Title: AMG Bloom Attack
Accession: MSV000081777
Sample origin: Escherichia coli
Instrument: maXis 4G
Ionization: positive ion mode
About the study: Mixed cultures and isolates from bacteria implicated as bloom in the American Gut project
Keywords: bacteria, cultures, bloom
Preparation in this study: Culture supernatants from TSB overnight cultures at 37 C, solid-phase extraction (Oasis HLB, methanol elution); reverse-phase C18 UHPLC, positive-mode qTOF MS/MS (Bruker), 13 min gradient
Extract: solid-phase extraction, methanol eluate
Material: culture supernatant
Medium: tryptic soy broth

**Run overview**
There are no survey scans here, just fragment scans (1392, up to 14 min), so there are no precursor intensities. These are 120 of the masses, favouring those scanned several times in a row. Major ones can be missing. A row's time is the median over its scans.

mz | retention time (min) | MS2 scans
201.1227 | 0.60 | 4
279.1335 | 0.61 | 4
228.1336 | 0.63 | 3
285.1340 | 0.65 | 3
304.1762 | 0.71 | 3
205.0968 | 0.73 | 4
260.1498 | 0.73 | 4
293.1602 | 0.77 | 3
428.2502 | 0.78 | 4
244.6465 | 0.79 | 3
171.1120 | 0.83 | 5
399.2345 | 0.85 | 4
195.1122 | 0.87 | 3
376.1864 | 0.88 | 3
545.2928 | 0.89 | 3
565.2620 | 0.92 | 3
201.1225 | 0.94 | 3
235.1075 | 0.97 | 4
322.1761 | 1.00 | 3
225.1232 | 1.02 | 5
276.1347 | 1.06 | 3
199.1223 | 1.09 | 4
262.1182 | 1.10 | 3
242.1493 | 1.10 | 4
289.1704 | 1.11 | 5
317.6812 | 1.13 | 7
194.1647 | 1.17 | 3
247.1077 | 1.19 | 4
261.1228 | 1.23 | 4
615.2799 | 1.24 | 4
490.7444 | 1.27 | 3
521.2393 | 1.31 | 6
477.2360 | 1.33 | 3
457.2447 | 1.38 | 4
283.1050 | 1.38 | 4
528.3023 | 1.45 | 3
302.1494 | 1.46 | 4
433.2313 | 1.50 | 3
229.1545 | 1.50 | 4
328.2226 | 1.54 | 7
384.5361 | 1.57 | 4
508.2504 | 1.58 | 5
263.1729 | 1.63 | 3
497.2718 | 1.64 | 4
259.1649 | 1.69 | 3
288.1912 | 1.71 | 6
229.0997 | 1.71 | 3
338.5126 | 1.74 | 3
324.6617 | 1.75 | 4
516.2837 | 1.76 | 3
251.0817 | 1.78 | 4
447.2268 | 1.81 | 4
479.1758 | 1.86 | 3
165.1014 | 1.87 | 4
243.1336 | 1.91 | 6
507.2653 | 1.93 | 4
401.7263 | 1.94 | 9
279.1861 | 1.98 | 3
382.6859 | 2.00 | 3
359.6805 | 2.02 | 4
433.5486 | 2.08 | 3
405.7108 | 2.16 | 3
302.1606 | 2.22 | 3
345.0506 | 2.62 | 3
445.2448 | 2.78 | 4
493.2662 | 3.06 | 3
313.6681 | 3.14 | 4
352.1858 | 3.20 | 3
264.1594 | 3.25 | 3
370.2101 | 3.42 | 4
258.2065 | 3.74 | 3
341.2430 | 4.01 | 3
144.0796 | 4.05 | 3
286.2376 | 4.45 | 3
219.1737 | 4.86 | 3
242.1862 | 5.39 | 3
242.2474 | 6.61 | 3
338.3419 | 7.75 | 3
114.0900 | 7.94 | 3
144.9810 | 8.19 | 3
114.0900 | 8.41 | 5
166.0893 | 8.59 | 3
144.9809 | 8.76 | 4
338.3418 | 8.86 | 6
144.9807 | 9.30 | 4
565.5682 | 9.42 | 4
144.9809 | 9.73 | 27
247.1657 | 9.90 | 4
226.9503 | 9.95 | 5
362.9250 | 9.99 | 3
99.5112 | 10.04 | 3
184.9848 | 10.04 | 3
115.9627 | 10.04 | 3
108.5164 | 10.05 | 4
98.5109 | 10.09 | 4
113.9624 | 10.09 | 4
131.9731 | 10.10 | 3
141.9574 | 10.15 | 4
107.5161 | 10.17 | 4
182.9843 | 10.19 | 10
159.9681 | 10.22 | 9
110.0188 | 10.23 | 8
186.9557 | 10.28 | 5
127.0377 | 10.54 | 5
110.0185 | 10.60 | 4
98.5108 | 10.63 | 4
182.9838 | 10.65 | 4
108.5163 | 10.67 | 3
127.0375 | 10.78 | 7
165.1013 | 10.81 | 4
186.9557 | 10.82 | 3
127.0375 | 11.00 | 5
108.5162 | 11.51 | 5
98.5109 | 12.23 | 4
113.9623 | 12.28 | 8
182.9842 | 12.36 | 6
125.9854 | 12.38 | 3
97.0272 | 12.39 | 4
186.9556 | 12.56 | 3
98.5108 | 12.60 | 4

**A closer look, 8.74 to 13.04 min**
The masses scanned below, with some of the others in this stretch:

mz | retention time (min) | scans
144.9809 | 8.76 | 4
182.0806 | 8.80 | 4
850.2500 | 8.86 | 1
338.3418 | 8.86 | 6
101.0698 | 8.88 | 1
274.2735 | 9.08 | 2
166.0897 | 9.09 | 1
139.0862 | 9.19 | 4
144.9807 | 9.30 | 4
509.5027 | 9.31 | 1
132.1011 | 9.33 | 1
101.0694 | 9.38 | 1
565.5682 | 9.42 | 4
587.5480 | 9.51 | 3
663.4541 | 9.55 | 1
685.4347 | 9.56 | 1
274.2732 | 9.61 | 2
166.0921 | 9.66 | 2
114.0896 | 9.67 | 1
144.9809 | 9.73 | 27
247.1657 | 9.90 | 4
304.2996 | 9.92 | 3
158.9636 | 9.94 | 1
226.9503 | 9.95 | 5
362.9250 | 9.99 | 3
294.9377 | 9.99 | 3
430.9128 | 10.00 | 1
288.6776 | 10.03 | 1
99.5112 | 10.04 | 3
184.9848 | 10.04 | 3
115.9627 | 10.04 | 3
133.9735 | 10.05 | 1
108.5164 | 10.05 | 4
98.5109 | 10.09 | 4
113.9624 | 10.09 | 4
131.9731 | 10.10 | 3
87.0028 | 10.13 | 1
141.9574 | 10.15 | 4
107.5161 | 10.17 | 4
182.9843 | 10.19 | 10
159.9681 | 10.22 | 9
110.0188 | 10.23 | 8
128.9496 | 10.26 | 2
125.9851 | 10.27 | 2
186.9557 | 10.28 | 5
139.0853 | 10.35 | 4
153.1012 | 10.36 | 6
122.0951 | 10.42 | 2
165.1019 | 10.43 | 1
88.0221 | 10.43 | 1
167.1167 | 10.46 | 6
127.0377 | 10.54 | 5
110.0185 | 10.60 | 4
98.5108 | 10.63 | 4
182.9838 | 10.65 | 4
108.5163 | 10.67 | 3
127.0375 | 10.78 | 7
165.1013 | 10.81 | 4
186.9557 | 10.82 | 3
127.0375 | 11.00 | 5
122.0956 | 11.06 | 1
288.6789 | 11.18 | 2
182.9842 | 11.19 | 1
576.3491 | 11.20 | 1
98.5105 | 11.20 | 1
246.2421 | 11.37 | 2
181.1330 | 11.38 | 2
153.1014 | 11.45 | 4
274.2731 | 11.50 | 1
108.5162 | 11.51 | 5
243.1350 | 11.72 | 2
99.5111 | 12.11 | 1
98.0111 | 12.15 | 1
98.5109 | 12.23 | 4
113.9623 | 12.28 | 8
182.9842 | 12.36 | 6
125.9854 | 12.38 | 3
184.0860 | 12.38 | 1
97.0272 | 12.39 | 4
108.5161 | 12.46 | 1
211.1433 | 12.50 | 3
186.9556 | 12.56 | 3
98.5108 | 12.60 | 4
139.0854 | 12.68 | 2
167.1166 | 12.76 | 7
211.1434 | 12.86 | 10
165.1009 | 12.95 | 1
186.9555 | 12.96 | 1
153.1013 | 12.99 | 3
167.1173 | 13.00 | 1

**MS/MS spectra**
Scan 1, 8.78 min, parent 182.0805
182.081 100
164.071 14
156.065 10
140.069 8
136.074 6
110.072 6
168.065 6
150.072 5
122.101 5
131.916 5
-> Likely formula C9H11NO3 ([M+H]+, ion C9H12NO3+). (p = 0.81).
Peaks:
182.081 precursor
168.065 C8H10NO3+ (loss of CH2)
164.071 C9H10NO2+ (loss of H2O)
156.065 C7H10NO3+ (loss of C2H2)
140.069 C7H10NO2+ (loss of C2H2O)
136.074 C8H10NO+ (loss of CH2O2)

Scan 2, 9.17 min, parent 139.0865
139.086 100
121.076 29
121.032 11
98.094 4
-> Likely formula C7H10N2O ([M+H]+, ion C7H11N2O+). (p = 0.92).
Peaks:
139.086 precursor
121.076 C7H9N2+ (loss of H2O)
Chance of each structure for C7H10N2O [M+H]+:
(4-amino-5-methyl-3-pyridinyl)methanol, Cc1cncc(CO)c1N 0.10
(5-cyclopropyl-1H-imidazol-2-yl)methanol, OCc1ncc(C2CC2)[nH]1 0.06
(2-cyclopropyl-1H-imidazol-5-yl)methanol, OCc1cnc(C2CC2)[nH]1 0.05
something else 0.79

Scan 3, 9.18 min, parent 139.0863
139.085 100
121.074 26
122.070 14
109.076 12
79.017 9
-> Likely formula C7H10N2O ([M+H]+, ion C7H11N2O+). (p = 0.92).
Peaks:
139.085 precursor
121.074 C7H9N2+ (loss of H2O)
109.076 C6H9N2+ (loss of CH2O)
79.017 C5H3O+ (loss of C2H8N2)
Chance of each structure for C7H10N2O [M+H]+:
(2-prop-2-enyl-1H-imidazol-5-yl)methanol, C=CCc1ncc(CO)[nH]1 0.28
3-(2-methyl-1H-imidazol-5-yl)prop-2-en-1-ol, Cc1ncc(C=CCO)[nH]1 0.11
(5-cyclopropyl-1H-imidazol-2-yl)methanol, OCc1ncc(C2CC2)[nH]1 0.10
something else 0.51

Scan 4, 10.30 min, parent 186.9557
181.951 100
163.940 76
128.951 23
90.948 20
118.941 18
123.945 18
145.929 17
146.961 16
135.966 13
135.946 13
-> Reads as inorganic or metal-containing ion. (p = 0.80)

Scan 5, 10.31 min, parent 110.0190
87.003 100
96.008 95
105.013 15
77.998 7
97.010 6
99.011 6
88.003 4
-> Reads as inorganic or metal-containing ion. (p = 0.81)

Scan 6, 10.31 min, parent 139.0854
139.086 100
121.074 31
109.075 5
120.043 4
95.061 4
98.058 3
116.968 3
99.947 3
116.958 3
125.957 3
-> Likely formula C7H10N2O ([M+H]+, ion C7H11N2O+). This scan alone may not settle the call. (p = 0.79).
Peaks:
139.086 precursor
121.074 C7H9N2+ (loss of H2O)
109.075 C6H9N2+ (loss of CH2O)
98.058 C5H8NO+ (loss of C2H3N)
95.061 C5H7N2+ (loss of C2H4O)
Chance of each structure for C7H10N2O [M+H]+:
3-(2-methyl-1H-imidazol-5-yl)prop-2-en-1-ol, Cc1ncc(C=CCO)[nH]1 0.07
3-(5-methyl-1H-imidazol-4-yl)prop-2-en-1-ol, Cc1[nH]cnc1C=CCO 0.06
something else 0.87

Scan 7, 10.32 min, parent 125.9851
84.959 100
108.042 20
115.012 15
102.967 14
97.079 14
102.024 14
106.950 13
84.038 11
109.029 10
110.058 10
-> Probably not a sample metabolite as such: calcium adduct ion, CaC3H4NO2+. This scan alone may not settle the call. (p = 0.84)

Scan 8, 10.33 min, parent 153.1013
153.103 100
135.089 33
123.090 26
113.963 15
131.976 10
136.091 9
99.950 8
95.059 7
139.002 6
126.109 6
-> Neutral losses: H2O to 135.089, CH2O to 123.090.

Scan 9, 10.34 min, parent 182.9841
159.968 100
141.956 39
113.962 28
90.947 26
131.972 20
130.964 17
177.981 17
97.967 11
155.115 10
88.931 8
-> Reads as inorganic or metal-containing ion. (p = 0.80)

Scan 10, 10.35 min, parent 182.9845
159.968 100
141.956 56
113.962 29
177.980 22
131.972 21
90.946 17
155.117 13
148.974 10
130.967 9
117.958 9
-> Reads as inorganic or metal-containing ion. (p = 0.80)

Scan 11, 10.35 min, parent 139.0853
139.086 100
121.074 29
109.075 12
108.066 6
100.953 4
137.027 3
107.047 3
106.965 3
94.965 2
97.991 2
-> Likely formula C7H10N2O ([M+H]+, ion C7H11N2O+). This scan alone may not settle the call. (p = 0.84).
Peaks:
139.086 precursor
121.074 C7H9N2+ (loss of H2O)
109.075 C6H9N2+ (loss of CH2O)
Chance of each structure for C7H10N2O [M+H]+:
2-(3-methylpyrazin-2-yl)ethanol, Cc1nccnc1CCO 0.27
2-(6-methylpyrazin-2-yl)ethanol, Cc1cncc(CCO)n1 0.19
2-(5-methylpyrazin-2-yl)ethanol, Cc1cnc(CCO)cn1 0.04
3-(2-methyl-1H-imidazol-5-yl)prop-2-en-1-ol, Cc1ncc(C=CCO)[nH]1 0.03
something else 0.47

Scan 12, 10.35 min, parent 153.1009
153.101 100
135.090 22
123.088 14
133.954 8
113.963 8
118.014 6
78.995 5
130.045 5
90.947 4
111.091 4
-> Best ion formula, uncertain: C8H13N2O+. This scan alone may not settle the call.

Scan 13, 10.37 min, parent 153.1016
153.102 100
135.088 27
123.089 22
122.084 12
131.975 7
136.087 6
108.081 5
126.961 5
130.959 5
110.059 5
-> Best ion formula, uncertain: C8H13N2O+.

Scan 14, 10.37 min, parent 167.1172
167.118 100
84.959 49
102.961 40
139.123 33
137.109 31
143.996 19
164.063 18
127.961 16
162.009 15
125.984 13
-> Best ion formula, uncertain: C9H15N2O+. This scan alone may not settle the call. Some main peaks are unassigned, so the spectrum may be mixed.

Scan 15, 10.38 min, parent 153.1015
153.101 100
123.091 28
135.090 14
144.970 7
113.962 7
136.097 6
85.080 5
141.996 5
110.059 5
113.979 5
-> Best ion formula, uncertain: C8H13N2O+.

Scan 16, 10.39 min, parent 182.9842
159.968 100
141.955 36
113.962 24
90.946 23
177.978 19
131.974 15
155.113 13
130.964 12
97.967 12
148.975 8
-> Reads as inorganic or metal-containing ion. (p = 0.80)

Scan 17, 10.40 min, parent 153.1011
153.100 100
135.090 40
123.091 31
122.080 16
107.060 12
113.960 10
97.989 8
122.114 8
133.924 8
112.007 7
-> The ion is C8H13N2O+. This scan alone may not settle the call. (p = 0.94).
Peaks:
153.100 precursor
135.090 C8H11N2+ (loss of H2O)
123.091 C7H11N2+ (loss of CH2O)
107.060 C6H7N2+ (loss of C2H6O)

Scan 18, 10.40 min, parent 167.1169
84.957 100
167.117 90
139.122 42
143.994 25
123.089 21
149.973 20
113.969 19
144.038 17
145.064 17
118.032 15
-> Best ion formula, uncertain: C9H15N2O+. This scan alone may not settle the call. Some main peaks are unassigned, so the spectrum may be mixed.

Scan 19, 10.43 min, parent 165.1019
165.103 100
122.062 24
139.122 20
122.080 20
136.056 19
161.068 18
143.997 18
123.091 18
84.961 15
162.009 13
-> Neutral losses: C2H2O to 123.091. By mass alone: 123.091 C7H11N2+.

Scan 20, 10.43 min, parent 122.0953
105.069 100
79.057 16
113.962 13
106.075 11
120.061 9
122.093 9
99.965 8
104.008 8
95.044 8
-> The ion is C8H12N+. This scan alone may not settle the call. (p = 0.94).
Peaks:
105.069 C8H9+ (loss of NH3)

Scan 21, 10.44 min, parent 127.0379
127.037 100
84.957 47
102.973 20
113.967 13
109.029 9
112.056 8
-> Best ion formula, uncertain: C6H7O3+. This scan alone may not settle the call.

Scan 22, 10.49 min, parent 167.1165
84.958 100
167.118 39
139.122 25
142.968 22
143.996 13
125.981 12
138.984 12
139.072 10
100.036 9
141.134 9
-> Best ion formula, uncertain: C9H15N2O+. This scan alone may not settle the call. Some main peaks are unassigned, so the spectrum may be mixed.

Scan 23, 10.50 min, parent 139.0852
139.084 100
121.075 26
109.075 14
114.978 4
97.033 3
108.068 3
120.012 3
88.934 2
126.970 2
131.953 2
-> Likely formula C7H10N2O ([M+H]+, ion C7H11N2O+). This scan alone may not settle the call. (p = 0.87).
Peaks:
139.084 precursor
121.075 C7H9N2+ (loss of H2O)
109.075 C6H9N2+ (loss of CH2O)

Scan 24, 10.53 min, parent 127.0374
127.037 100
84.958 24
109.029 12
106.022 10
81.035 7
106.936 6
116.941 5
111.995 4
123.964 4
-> Reads as inorganic or metal-containing ion. This scan alone may not settle the call. (p = 0.65)

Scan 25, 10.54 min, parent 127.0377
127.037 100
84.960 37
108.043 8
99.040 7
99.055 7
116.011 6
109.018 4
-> Best ion formula, uncertain: C6H7O3+. This scan alone may not settle the call.

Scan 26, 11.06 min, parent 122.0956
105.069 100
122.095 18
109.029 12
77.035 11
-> The ion is C8H12N+. (p = 0.95).
Peaks:
122.095 precursor
105.069 C8H9+ (loss of NH3)

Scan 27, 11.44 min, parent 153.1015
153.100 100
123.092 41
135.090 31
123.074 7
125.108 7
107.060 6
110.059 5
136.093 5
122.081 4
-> Likely formula C8H12N2O ([M+H]+, ion C8H13N2O+). (p = 0.95).
Peaks:
153.100 precursor
135.090 C8H11N2+ (loss of H2O)
123.092 C7H11N2+ (loss of CH2O)
110.059 C6H8NO+ (loss of C2H5N)
107.060 C6H7N2+ (loss of C2H6O)

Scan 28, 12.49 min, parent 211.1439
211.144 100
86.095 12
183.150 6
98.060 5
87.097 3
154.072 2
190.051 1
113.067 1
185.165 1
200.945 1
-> The ion is C11H19N2O2+. (p = 0.95).
Peaks:
211.144 precursor
98.060 C5H8NO+
86.095 C5H12N+
Chance of each structure for C11H18N2O2 [M+H]+:
Cyclo(proline-leucine), CC(C)CC1NC(=O)C2CCCN2C1=O 0.07
CCCCC1NC(=O)C2CCCN2C1=O 0.05
something else 0.88

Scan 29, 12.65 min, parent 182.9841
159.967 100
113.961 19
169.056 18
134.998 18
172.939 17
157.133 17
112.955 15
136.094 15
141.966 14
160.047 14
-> Reads as inorganic or metal-containing ion. This scan alone may not settle the call. (p = 0.78)

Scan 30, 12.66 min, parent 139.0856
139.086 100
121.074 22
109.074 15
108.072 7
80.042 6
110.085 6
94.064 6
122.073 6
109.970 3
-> Likely formula C7H10N2O ([M+H]+, ion C7H11N2O+). This scan alone may not settle the call. (p = 0.79).
Peaks:
139.086 precursor
121.074 C7H9N2+ (loss of H2O)
109.074 C6H9N2+ (loss of CH2O)
94.064 C6H8N+ (loss of CH3NO)

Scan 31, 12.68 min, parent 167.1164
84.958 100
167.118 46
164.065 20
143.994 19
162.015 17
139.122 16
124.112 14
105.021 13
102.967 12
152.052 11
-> Best ion formula, uncertain: C9H15N2O+. This scan alone may not settle the call. Some main peaks are unassigned, so the spectrum may be mixed.

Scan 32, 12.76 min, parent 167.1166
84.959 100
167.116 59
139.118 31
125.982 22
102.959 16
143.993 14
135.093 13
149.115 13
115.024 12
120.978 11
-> Best ion formula, uncertain: C9H15N2O+. This scan alone may not settle the call. Some main peaks are unassigned, so the spectrum may be mixed.

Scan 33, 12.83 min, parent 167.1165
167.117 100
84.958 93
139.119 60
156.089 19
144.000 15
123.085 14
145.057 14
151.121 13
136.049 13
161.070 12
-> Best ion formula, uncertain: C9H15N2O+. This scan alone may not settle the call. Some main peaks are unassigned, so the spectrum may be mixed.

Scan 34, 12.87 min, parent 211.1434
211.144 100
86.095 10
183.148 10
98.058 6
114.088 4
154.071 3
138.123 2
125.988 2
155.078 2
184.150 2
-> [M+H]+ of C11H18N2O2; a weak lead is Cyclo(proline-leucine), CC(C)CC1NC(=O)C2CCCN2C1=O or something close to it. (p = 0.57). Class: Carboxylic acids and derivatives.
Peaks:
211.144 precursor
183.148 C10H19N2O+ (loss of CO)
98.058 C5H8NO+
86.095 C5H12N+

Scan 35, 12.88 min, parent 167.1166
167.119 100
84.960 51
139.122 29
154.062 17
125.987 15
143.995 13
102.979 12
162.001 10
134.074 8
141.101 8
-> By mass alone: 139.122 C8H15N2+.

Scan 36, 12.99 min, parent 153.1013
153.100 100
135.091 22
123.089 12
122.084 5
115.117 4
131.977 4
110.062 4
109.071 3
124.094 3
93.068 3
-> Likely formula C8H12N2O ([M+H]+, ion C8H13N2O+). This scan alone may not settle the call. (p = 0.90).
Peaks:
135.091 C8H11N2+ (loss of H2O)
123.089 C7H11N2+ (loss of CH2O)
93.068 C7H9+ (loss of CH4N2O)

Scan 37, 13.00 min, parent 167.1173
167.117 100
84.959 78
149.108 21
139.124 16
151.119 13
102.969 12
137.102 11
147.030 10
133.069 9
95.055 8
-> Best ion formula, uncertain: C9H15N2O+. This scan alone may not settle the call.

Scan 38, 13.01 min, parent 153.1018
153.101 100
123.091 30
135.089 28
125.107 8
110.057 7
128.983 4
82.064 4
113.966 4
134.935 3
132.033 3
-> Likely formula C8H12N2O ([M+H]+, ion C8H13N2O+).

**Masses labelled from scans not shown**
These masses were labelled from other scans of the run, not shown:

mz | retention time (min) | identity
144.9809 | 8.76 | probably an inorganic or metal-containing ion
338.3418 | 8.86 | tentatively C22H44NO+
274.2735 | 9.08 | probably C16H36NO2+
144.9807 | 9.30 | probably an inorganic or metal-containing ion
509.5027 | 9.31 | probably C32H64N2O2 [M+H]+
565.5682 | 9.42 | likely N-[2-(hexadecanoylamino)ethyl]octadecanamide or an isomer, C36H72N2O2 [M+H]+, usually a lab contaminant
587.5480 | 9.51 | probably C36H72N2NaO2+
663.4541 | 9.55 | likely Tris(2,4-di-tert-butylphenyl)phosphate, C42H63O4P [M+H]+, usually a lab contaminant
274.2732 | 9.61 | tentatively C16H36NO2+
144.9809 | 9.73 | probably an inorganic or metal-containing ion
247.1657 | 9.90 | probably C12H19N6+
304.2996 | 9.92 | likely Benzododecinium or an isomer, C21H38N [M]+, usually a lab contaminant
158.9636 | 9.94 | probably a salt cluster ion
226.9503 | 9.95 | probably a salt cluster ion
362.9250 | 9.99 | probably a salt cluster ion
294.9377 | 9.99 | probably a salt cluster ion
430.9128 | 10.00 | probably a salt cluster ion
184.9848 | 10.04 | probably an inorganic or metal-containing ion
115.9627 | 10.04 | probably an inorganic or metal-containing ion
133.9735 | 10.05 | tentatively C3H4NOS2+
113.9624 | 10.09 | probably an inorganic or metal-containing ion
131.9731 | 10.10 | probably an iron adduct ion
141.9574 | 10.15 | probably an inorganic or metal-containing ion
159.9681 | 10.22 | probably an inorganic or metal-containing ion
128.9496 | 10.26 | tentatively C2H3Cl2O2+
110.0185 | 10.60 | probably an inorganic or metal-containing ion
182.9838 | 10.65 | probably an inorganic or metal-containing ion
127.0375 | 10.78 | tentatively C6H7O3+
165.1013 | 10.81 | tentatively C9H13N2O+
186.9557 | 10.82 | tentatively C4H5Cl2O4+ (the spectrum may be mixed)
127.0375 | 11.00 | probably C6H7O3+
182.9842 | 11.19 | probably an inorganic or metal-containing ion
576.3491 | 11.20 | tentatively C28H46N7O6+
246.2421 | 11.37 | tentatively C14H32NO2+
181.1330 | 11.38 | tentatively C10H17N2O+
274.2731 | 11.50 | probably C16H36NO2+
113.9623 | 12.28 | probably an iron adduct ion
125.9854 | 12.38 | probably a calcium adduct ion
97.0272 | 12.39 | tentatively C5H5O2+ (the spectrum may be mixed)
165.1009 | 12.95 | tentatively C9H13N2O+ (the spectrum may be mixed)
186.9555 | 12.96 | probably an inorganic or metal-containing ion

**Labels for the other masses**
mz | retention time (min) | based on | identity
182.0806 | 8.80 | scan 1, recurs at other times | probably C9H11NO3 [M+H]+ (perhaps background, or a peak's tail)
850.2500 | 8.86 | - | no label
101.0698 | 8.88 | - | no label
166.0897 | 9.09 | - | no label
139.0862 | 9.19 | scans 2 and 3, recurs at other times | probably C7H10N2O [M+H]+ (perhaps background, or a peak's tail)
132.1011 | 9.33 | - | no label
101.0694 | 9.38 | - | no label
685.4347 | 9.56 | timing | probably [M+Na]+ of the molecule that gives 663.4541 (likely Tris(2,4-di-tert-butylphenyl)phosphate), usually a lab contaminant
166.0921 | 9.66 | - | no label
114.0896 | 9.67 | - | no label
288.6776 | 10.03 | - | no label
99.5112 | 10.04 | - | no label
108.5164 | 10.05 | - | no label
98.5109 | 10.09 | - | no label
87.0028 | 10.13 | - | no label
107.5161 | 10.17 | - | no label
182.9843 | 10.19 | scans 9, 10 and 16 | probably an inorganic or metal-containing ion
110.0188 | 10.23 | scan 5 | probably an inorganic or metal-containing ion
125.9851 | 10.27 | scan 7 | probably a calcium adduct ion
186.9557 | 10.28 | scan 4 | probably an inorganic or metal-containing ion
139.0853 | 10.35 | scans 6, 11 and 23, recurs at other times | probably C7H10N2O [M+H]+ (perhaps background, or a peak's tail)
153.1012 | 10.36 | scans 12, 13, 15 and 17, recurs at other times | tentatively C8H13N2O+ (perhaps background, or a peak's tail)
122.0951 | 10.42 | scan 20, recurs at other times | probably C8H12N+ (perhaps background, or a peak's tail)
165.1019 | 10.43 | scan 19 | no label
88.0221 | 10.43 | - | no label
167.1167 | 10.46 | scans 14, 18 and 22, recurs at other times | tentatively C9H15N2O+ (the spectrum may be mixed) (perhaps background, or a peak's tail)
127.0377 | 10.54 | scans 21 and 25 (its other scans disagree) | tentatively C6H7O3+
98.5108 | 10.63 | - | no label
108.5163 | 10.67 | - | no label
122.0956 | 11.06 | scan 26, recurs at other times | C8H12N+ (perhaps background, or a peak's tail)
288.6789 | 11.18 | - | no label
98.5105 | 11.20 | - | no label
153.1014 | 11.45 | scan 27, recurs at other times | probably C8H12N2O [M+H]+ (perhaps background, or a peak's tail)
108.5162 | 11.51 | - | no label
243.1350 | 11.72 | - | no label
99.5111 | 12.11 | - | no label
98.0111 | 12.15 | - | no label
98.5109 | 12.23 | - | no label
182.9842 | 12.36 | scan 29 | probably an inorganic or metal-containing ion
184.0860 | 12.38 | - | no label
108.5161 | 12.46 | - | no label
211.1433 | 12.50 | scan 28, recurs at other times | C11H19N2O2+ (perhaps background, or a peak's tail)
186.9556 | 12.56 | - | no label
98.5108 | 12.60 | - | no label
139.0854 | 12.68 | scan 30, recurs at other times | probably C7H10N2O [M+H]+ (perhaps background, or a peak's tail)
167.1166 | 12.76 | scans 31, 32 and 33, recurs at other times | tentatively C9H15N2O+ (the spectrum may be mixed) (perhaps background, or a peak's tail)
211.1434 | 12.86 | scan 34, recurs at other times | tentatively Cyclo(proline-leucine) or an isomer, C11H18N2O2 [M+H]+ (perhaps background, or a peak's tail)
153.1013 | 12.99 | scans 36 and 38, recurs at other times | probably C8H12N2O [M+H]+ (perhaps background, or a peak's tail)
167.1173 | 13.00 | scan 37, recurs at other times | tentatively C9H15N2O+ (perhaps background, or a peak's tail)

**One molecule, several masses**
- At 9.55 min, 2 masses probably come from one molecule, likely Tris(2,4-di-tert-butylphenyl)phosphate (C42H63O4P), usually a lab contaminant: 663.4541 [M+H]+ and 685.4347 [M+Na]+.